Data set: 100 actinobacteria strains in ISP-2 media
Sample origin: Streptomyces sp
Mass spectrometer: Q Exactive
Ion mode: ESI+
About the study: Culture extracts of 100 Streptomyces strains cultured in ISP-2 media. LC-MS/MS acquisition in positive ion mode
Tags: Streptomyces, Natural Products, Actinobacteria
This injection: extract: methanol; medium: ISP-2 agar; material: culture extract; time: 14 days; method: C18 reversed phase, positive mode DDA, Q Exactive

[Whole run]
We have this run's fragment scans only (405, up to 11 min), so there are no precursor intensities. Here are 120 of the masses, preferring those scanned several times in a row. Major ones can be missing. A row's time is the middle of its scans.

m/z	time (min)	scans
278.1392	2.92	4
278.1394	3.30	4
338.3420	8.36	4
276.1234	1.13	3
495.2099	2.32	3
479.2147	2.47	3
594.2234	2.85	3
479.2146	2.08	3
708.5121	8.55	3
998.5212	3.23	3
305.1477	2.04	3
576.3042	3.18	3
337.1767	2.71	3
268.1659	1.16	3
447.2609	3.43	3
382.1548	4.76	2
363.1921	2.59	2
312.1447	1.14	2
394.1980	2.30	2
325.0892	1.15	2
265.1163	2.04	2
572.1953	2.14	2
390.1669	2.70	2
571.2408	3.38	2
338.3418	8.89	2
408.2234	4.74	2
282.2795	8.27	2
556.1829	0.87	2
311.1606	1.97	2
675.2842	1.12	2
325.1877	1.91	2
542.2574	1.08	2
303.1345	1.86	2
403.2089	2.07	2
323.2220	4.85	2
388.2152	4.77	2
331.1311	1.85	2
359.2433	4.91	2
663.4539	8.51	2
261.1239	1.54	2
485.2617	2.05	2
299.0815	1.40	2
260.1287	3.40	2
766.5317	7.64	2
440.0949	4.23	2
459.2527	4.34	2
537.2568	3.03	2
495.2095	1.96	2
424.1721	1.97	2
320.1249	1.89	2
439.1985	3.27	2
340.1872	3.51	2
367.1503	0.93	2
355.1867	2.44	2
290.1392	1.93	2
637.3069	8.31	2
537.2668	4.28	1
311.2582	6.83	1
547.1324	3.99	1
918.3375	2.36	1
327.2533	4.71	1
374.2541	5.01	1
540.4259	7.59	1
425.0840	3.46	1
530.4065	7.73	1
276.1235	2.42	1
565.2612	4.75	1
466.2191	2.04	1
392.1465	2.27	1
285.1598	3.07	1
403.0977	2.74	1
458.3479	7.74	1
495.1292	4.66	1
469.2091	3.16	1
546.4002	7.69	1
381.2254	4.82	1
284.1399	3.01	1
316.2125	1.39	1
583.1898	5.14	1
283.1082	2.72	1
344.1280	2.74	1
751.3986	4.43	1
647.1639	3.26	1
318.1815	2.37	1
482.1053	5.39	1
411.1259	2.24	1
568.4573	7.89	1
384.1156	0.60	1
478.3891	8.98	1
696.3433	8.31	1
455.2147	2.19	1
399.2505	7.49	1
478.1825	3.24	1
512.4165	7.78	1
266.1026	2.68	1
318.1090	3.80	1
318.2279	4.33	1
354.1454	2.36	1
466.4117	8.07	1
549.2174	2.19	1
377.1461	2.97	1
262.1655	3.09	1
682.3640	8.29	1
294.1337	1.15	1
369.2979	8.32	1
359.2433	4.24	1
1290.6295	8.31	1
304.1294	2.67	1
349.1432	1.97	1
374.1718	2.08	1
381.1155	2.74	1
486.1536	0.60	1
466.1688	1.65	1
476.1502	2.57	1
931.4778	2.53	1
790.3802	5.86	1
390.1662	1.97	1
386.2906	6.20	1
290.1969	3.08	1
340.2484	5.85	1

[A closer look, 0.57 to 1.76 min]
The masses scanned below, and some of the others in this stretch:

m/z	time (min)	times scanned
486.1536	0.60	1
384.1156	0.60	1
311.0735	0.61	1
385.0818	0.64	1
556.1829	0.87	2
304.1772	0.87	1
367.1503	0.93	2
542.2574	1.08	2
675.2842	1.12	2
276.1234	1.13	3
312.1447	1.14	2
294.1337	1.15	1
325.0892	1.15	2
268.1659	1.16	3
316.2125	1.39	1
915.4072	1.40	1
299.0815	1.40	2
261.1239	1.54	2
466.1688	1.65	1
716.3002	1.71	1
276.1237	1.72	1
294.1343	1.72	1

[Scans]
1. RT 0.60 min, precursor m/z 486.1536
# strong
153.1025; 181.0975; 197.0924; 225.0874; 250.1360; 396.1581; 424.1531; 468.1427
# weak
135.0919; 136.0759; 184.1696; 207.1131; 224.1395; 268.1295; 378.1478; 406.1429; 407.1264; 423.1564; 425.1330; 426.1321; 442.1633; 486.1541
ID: Precursor loses H2O to 468.1427, CO2 to 442.1633, C2H4O2 to 426.1321. By mass alone: 153.1025 C8H13N2O+, 136.0759 C8H10NO+, 135.0919 C8H11N2+. Commonly read as 136.0759 (tyrosine immonium), though other structures fit. Ranked ion formulas (unconfirmed): C20H28N3O9S+, score 0.33.

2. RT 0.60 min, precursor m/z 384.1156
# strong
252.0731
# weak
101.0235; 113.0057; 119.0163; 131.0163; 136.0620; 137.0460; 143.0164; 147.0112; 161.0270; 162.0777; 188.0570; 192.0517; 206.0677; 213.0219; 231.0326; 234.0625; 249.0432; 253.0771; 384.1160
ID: Formula C14H17N5O8, ion [M+H]+. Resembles S-N6-succinyladenosine (O=C(O)CC(Nc1ncnc2c1ncn2C1OC(CO)C(O)C1O)C(=O)O) but not peak for peak; possibly an isomer.
Peak assignments: 136.0620 C5H6N5+ | 162.0777 C7H8N5+ | 192.0517 C7H6N5O2+ loss of C7H12O6 | 206.0677 C8H8N5O2+ loss of C6H10O6 | 234.0625 C9H8N5O3+ loss of C5H10O5 | 252.0731 C9H10N5O4+ loss of C5H8O4 | 384.1160 C14H18N5O8+ precursor

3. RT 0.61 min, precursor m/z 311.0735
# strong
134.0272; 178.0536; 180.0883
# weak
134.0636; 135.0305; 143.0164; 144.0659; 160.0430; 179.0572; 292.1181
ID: Ranked ion formulas (unconfirmed): C10H19N2O5S2+, score 0.24.

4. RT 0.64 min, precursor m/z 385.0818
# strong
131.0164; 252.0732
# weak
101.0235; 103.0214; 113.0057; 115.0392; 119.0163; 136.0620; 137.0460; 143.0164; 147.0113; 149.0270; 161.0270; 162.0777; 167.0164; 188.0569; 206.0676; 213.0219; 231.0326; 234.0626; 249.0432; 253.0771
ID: Ranked ion formulas (unconfirmed): C14H17N4O7S+, score 0.26.

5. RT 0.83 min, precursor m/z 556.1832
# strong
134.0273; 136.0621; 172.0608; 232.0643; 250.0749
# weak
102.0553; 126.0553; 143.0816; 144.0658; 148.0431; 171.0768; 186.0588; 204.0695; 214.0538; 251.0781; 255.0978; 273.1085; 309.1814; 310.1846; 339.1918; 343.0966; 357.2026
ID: By mass alone: 144.0658 C6H10NO3+, 102.0553 C4H8NO2+.

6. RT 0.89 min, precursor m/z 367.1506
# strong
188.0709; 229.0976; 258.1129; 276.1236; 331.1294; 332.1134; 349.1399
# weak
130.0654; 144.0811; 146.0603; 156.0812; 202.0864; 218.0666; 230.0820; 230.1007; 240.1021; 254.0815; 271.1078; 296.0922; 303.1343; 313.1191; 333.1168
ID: [M+H]+ of C17H22N2O7; probably 1-beta-D-Glucopyranosyl-L-tryptophan, NC(Cc1cn(C2OC(CO)C(O)C(O)C2O)c2ccccc12)C(=O)O or a near isomer.
Peak assignments: 130.0654 C9H8N+ | 144.0811 C10H10N+ | 146.0603 C9H8NO+ | 156.0812 C11H10N+ | 188.0709 C11H10NO2+ loss of C6H13NO5 | 202.0864 C12H12NO2+ loss of C5H11NO5 | 218.0666 C8H12NO6+ loss of C9H11NO | 229.0976 C13H13N2O2+ loss of C4H10O5 | 230.0820 C13H12NO3+ loss of C4H11NO4 | 240.1021 C15H14NO2+ | 254.0815 C15H12NO3+ | 258.1129 C15H16NO3+ loss of C2H7NO4 | 271.1078 C15H15N2O3+ | 276.1236 C15H18NO4+ loss of C2H5NO3 | 296.0922 C17H14NO4+ | 303.1343 C16H19N2O4+ loss of CH2O2 + H2O | 313.1191 C17H17N2O4+ loss of 3 H2O | 331.1294 C17H19N2O5+ loss of 2 H2O | 332.1134 C17H18NO6+ loss of H2O + NH3 | 349.1399 C17H21N2O6+ loss of H2O

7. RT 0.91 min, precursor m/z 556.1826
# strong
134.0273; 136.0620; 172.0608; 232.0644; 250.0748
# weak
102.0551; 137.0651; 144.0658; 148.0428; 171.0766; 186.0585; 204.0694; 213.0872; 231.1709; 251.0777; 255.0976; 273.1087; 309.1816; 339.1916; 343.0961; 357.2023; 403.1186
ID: By mass alone: 171.0766 C7H11N2O3+, 144.0658 C6H10NO3+, 102.0551 C4H8NO2+.

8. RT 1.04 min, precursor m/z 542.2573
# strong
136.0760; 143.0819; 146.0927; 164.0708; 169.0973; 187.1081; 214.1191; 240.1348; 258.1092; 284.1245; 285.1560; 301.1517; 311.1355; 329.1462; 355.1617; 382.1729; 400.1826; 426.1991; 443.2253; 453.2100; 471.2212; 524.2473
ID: Precursor loses H2O to 524.2473. By mass alone: 169.0973 C8H13N2O2+, 136.0760 C8H10NO+. Commonly read as 136.0760 (tyrosine immonium), though other structures fit.

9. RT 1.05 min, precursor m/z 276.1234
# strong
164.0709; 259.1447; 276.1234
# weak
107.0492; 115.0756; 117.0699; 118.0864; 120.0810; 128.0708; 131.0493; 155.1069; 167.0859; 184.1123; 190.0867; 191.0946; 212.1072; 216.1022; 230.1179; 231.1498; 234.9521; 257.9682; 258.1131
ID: C15H18NO4+; most likely C15H17NO4 as [M+H]+. No structure assigned.
Peak assignments: 107.0492 C7H7O+ loss of C8H11NO3 | 115.0756 C6H11O2+ loss of C9H7NO2 | 117.0699 C9H9+ loss of C6H9NO4 | 118.0864 C5H12NO2+ loss of C10H6O2 | 120.0810 C8H10N+ loss of C7H8O4 | 128.0708 C6H10NO2+ loss of C9H8O2 | 131.0493 C9H7O+ loss of C6H11NO3 | 155.1069 C9H15O2+ loss of C6H3NO2 | 164.0709 C9H10NO2+ loss of C6H8O2 | 167.0859 C13H11+ loss of C2H7NO4 | 184.1123 C13H14N+ loss of C2H4O4 | 190.0867 C11H12NO2+ loss of C4H6O2 | 191.0946 C11H13NO2+• | 212.1072 C14H14NO+ loss of CH2O2 + H2O | 216.1022 C13H14NO2+ loss of C2H4O2 | 230.1179 C14H16NO2+ loss of CH2O2 | 258.1131 C15H16NO3+ loss of H2O | 276.1234 C15H18NO4+ precursor

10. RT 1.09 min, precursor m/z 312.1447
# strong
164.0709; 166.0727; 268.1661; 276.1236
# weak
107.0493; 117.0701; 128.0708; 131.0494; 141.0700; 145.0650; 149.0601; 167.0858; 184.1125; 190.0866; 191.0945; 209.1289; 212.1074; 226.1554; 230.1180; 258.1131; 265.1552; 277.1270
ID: C15H22NO6+; most likely C15H21NO6 as [M+H]+. No structure assigned.
Peak assignments: 107.0493 C7H7O+ | 117.0701 C9H9+ loss of C6H13NO6 | 128.0708 C6H10NO2+ loss of C9H12O4 | 131.0494 C9H7O+ loss of C6H15NO5 | 141.0700 C11H9+ | 145.0650 C10H9O+ loss of C5H13NO5 | 149.0601 C9H9O2+ loss of C6H13NO4 | 164.0709 C9H10NO2+ loss of C6H12O4 | 167.0858 C13H11+ | 184.1125 C13H14N+ | 190.0866 C11H12NO2+ loss of C4H10O4 | 212.1074 C14H14NO+ | 230.1180 C14H16NO2+ | 258.1131 C15H16NO3+ loss of 3 H2O | 276.1236 C15H18NO4+ loss of 2 H2O
Chance of each structure for C15H21NO6 [M+H]+: Domoic acid, CC(=CC=CC(C)C(=O)O)C1CNC(C(=O)O)C1CC(=O)O (14%) | something else (86%)

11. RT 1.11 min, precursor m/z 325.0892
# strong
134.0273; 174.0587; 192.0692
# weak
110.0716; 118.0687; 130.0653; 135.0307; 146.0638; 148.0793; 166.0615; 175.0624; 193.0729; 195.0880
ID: C11H21N2O5S2+; most likely C11H20N2O5S2 as [M+H]+. No structure assigned. Class: Carboxylic acids and derivatives.
Peak assignments: 118.0687 C5H12NS+ | 134.0273 C4H8NO2S+ loss of C7H13NO3S | 148.0793 C6H14NOS+ loss of C5H7NO4S | 174.0587 C7H12NO2S+ loss of C4H9NO3S | 192.0692 C7H14NO3S+ loss of C4H7NO2S | 195.0880 C8H19OS2+ loss of C3H2N2O4

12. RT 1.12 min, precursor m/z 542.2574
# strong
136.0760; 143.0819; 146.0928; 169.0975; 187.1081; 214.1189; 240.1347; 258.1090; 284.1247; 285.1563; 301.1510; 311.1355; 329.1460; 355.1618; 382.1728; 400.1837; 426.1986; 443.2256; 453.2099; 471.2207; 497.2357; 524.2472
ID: Precursor loses H2O to 524.2472, CH3NO to 497.2357. By mass alone: 136.0760 C8H10NO+. Commonly read as 136.0760 (tyrosine immonium), though other structures fit.

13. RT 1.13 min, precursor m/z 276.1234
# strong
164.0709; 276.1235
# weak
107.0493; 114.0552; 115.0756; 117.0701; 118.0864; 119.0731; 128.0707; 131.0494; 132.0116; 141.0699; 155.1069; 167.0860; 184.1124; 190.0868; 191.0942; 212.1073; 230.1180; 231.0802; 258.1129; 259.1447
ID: Appears at about the same time as scan 10, and the two masses fit one molecule, C15H21NO6, as [M+H]+ there and [M+H-2H2O]+ here. That would make the ion C15H18NO4+.
Peak assignments: 107.0493 C7H7O+ loss of C8H11NO3 | 114.0552 C5H8NO2+ loss of C10H10O2 | 115.0756 C6H11O2+ loss of C9H7NO2 | 117.0701 C9H9+ loss of C6H9NO4 | 118.0864 C5H12NO2+ loss of C10H6O2 | 119.0731 C8H9N+• | 128.0707 C6H10NO2+ loss of C9H8O2 | 131.0494 C9H7O+ loss of C6H11NO3 | 141.0699 C11H9+ loss of C4H9NO4 | 155.1069 C9H15O2+ loss of C6H3NO2 | 164.0709 C9H10NO2+ loss of C6H8O2 | 167.0860 C13H11+ loss of C2H7NO4 | 184.1124 C13H14N+ loss of C2H4O4 | 190.0868 C11H12NO2+ loss of C4H6O2 | 191.0942 C11H13NO2+• | 212.1073 C14H14NO+ loss of CH2O2 + H2O | 230.1180 C14H16NO2+ loss of CH2O2 | 258.1129 C15H16NO3+ loss of H2O | 276.1235 C15H18NO4+ precursor

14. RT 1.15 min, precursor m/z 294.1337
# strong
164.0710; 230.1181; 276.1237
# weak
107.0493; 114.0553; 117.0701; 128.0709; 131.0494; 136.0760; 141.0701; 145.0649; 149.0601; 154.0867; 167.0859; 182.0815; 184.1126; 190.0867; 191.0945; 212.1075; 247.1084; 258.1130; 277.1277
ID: Comes out with scan 10, and together they fit one molecule, C15H21NO6, as [M+H]+ there and [M+H-H2O]+ here. The ion is then C15H20NO5+.
Peak assignments: 107.0493 C7H7O+ loss of C8H13NO4 | 114.0553 C5H8NO2+ loss of C10H12O3 | 117.0701 C9H9+ loss of C6H11NO5 | 128.0709 C6H10NO2+ loss of C9H10O3 | 131.0494 C9H7O+ loss of C6H13NO4 | 136.0760 C8H10NO+ loss of C7H10O4 | 141.0701 C11H9+ loss of C4H11NO5 | 145.0649 C10H9O+ loss of C5H11NO4 | 149.0601 C9H9O2+ loss of C6H11NO3 | 154.0867 C8H12NO2+ loss of C7H8O3 | 164.0710 C9H10NO2+ loss of C6H10O3 | 167.0859 C13H11+ | 182.0815 C9H12NO3+ loss of C6H8O2 | 184.1126 C13H14N+ loss of C2H6O5 | 190.0867 C11H12NO2+ loss of C4H8O3 | 212.1075 C14H14NO+ | 230.1181 C14H16NO2+ loss of CH2O2 + H2O | 258.1130 C15H16NO3+ loss of 2 H2O | 276.1237 C15H18NO4+ loss of H2O

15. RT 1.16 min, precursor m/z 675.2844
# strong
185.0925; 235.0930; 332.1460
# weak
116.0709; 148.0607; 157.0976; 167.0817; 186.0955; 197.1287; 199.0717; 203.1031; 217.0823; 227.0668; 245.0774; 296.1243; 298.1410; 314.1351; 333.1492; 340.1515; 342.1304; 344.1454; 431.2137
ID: Composition C27H43N6O14+; not identified further. Class: Polypeptides.
Peak assignments: 116.0709 C5H10NO2+ | 157.0976 C7H13N2O2+ | 185.0925 C8H13N2O3+ | 314.1351 C13H20N3O6+ | 332.1460 C13H22N3O7+

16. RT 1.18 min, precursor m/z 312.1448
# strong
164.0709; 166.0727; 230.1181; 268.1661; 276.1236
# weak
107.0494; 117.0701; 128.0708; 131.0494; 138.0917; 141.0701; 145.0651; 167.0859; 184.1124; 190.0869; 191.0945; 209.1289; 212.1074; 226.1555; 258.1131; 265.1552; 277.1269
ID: C15H22NO6+; most likely C15H21NO6 as [M+H]+. No structure assigned.
Peak assignments: 107.0494 C7H7O+ | 117.0701 C9H9+ loss of C6H13NO6 | 128.0708 C6H10NO2+ loss of C9H12O4 | 131.0494 C9H7O+ loss of C6H15NO5 | 138.0917 C8H12NO+ loss of C7H10O5 | 141.0701 C11H9+ | 145.0651 C10H9O+ loss of C5H13NO5 | 164.0709 C9H10NO2+ loss of C6H12O4 | 167.0859 C13H11+ | 184.1124 C13H14N+ | 190.0869 C11H12NO2+ loss of C4H10O4 | 212.1074 C14H14NO+ | 230.1181 C14H16NO2+ | 258.1131 C15H16NO3+ loss of 3 H2O | 276.1236 C15H18NO4+ loss of 2 H2O
Chance of each structure for C15H21NO6 [M+H]+: Domoic acid, CC(=CC=CC(C)C(=O)O)C1CNC(C(=O)O)C1CC(=O)O (14%) | something else (86%)

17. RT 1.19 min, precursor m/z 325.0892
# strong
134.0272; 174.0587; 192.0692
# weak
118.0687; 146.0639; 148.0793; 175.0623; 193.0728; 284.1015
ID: C11H21N2O5S2+; most likely C11H20N2O5S2 as [M+H]+. No structure assigned.
Peak assignments: 118.0687 C5H12NS+ | 134.0272 C4H8NO2S+ loss of C7H13NO3S | 174.0587 C7H12NO2S+ loss of C4H9NO3S | 192.0692 C7H14NO3S+ loss of C4H7NO2S

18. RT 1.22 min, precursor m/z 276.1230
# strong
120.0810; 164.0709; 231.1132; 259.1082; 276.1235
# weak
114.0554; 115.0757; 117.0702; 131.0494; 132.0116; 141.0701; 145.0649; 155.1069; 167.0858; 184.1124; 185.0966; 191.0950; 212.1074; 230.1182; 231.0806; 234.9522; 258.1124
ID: Appears at about the same time as scan 10, and together they fit one molecule, C15H21NO6, as [M+H]+ there and [M+H-2H2O]+ here. So this ion is probably C15H18NO4+.
Peak assignments: 114.0554 C5H8NO2+ loss of C10H10O2 | 115.0757 C6H11O2+ loss of C9H7NO2 | 117.0702 C9H9+ loss of C6H9NO4 | 120.0810 C8H10N+ loss of C7H8O4 | 131.0494 C9H7O+ loss of C6H11NO3 | 141.0701 C11H9+ loss of C4H9NO4 | 145.0649 C10H9O+ loss of C5H9NO3 | 155.1069 C9H15O2+ loss of C6H3NO2 | 164.0709 C9H10NO2+ loss of C6H8O2 | 167.0858 C13H11+ loss of C2H7NO4 | 184.1124 C13H14N+ loss of C2H4O4 | 185.0966 C13H13O+ loss of C2H5NO3 | 191.0950 C11H13NO2+• | 212.1074 C14H14NO+ loss of CH2O2 + H2O | 230.1182 C14H16NO2+ loss of CH2O2 | 258.1124 C15H16NO3+ loss of H2O | 276.1235 C15H18NO4+ precursor

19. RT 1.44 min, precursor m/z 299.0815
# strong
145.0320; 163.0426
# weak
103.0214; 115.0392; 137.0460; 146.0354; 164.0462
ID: Tentatively 5'-Methylthioinosine, CSCC1OC(n2cnc3c(=O)[nH]cnc32)C(O)C1O or a related isomer (C11H14N4O4S, [M+H]+).
Peak assignments: 103.0214 C4H7OS+ loss of C7H8N4O3 | 137.0460 C5H5N4O+ loss of C6H10O3S | 145.0320 C6H9O2S+ loss of C5H6N4O2 | 163.0426 C6H11O3S+ loss of C5H4N4O
Chance of each structure for C11H14N4O4S [M+H]+: 5'-Methylthioinosine, CSCC1OC(n2cnc3c(=O)[nH]cnc32)C(O)C1O (26%) | CSC1OC(Cn2cnc3c(=O)[nH]cnc32)C(O)C1O (4%) | CSC1C(O)C(CO)OC1n1cnc2c(=O)[nH]cnc21 (3%) | something else (67%)

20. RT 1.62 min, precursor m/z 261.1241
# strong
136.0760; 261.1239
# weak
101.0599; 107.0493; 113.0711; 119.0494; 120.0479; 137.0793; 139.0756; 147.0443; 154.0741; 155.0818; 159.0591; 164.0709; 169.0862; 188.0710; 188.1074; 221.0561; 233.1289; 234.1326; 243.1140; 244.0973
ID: [M+H]+ of C14H16N2O3; probably cyclo(tyrosyl-prolyl), O=C1NC(Cc2ccc(O)cc2)C(=O)N2CCCC12 or a near isomer.
Peak assignments: 107.0493 C7H7O+ loss of C7H10N2O2 | 136.0760 C8H10NO+ loss of C6H7NO2 | 147.0443 C9H7O2+ loss of C5H10N2O | 155.0818 C7H11N2O2+ loss of C7H6O | 169.0862 C9H13O3+ loss of C5H4N2 | 233.1289 C13H17N2O2+ loss of CO | 261.1239 C14H17N2O3+ precursor

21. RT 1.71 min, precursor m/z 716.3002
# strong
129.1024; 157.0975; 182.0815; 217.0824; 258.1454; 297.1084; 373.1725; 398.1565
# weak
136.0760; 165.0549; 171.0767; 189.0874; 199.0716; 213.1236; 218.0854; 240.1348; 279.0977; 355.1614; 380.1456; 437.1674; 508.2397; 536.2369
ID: Precursor loses C6H12O6 to 536.2369. By mass alone: 136.0760 C8H10NO+, 129.1024 C6H13N2O+.

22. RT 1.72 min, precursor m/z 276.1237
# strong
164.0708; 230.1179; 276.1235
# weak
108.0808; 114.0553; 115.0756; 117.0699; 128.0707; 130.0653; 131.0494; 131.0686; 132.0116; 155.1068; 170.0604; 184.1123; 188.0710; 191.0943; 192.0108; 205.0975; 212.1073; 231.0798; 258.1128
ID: Composition C15H18NO4+; not identified further.
Peak assignments: 108.0808 C7H10N+ loss of C8H8O4 | 114.0553 C5H8NO2+ loss of C10H10O2 | 115.0756 C6H11O2+ loss of C9H7NO2 | 117.0699 C9H9+ loss of C6H9NO4 | 128.0707 C6H10NO2+ loss of C9H8O2 | 130.0653 C9H8N+ loss of C6H10O4 | 131.0494 C9H7O+ loss of C6H11NO3 | 155.1068 C9H15O2+ loss of C6H3NO2 | 164.0708 C9H10NO2+ loss of C6H8O2 | 170.0604 C11H8NO+ loss of C4H10O3 | 184.1123 C13H14N+ loss of C2H4O4 | 188.0710 C11H10NO2+ loss of C4H8O2 | 191.0943 C11H13NO2+• | 212.1073 C14H14NO+ loss of CH2O2 + H2O | 230.1179 C14H16NO2+ loss of CH2O2 | 258.1128 C15H16NO3+ loss of H2O | 276.1235 C15H18NO4+ precursor

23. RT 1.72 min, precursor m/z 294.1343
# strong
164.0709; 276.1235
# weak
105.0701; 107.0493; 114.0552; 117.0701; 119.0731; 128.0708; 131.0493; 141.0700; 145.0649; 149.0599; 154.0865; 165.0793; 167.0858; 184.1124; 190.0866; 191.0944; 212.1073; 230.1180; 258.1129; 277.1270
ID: C15H20NO5+; most likely C15H19NO5 as [M+H]+. No structure assigned.
Peak assignments: 107.0493 C7H7O+ loss of C8H13NO4 | 117.0701 C9H9+ loss of C6H11NO5 | 128.0708 C6H10NO2+ loss of C9H10O3 | 131.0493 C9H7O+ loss of C6H13NO4 | 141.0700 C11H9+ loss of C4H11NO5 | 145.0649 C10H9O+ loss of C5H11NO4 | 164.0709 C9H10NO2+ loss of C6H10O3 | 167.0858 C13H11+ | 184.1124 C13H14N+ loss of C2H6O5 | 190.0866 C11H12NO2+ loss of C4H8O3 | 212.1073 C14H14NO+ | 230.1180 C14H16NO2+ loss of CH2O2 + H2O | 258.1129 C15H16NO3+ loss of 2 H2O | 276.1235 C15H18NO4+ loss of H2O

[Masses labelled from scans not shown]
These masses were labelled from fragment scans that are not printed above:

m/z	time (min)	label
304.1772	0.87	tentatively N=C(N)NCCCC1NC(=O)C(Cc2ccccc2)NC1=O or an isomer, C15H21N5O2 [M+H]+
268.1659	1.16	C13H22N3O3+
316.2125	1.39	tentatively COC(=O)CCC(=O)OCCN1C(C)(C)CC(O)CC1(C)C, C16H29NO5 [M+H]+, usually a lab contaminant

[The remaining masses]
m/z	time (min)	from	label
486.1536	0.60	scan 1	no label
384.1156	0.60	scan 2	tentatively S-N6-succinyladenosine or an isomer, C14H17N5O8 [M+H]+
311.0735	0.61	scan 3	no label
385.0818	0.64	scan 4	no label
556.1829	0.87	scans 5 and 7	no label
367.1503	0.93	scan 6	likely 1-beta-D-Glucopyranosyl-L-tryptophan or an isomer, C17H22N2O7 [M+H]+
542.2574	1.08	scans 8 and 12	no label
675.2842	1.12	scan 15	C27H43N6O14+
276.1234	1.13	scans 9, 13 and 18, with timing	probably [M+H-2H2O]+ of the molecule that gives 312.1447 (C15H21NO6)
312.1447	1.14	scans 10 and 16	probably C15H21NO6 [M+H]+
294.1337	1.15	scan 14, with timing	probably [M+H-H2O]+ of the molecule that gives 312.1447 (C15H21NO6)
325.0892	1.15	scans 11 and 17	probably C11H20N2O5S2 [M+H]+
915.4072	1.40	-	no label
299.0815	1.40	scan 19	tentatively 5'-Methylthioinosine or an isomer, C11H14N4O4S [M+H]+
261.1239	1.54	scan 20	likely cyclo(tyrosyl-prolyl) or an isomer, C14H16N2O3 [M+H]+
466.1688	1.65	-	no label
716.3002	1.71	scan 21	no label
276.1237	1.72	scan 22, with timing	probably [M+H-H2O]+ of the molecule that gives 294.1343 (C15H19NO5)
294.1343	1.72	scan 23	probably C15H19NO5 [M+H]+

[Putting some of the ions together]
- At 1.14 min, 3 masses probably come from one molecule, C15H21NO6: 312.1447 [M+H]+, 294.1337 [M+H-H2O]+ and 276.1234 [M+H-2H2O]+.
- At 1.72 min, 2 masses probably come from one molecule, C15H19NO5: 294.1343 [M+H]+ and 276.1237 [M+H-H2O]+.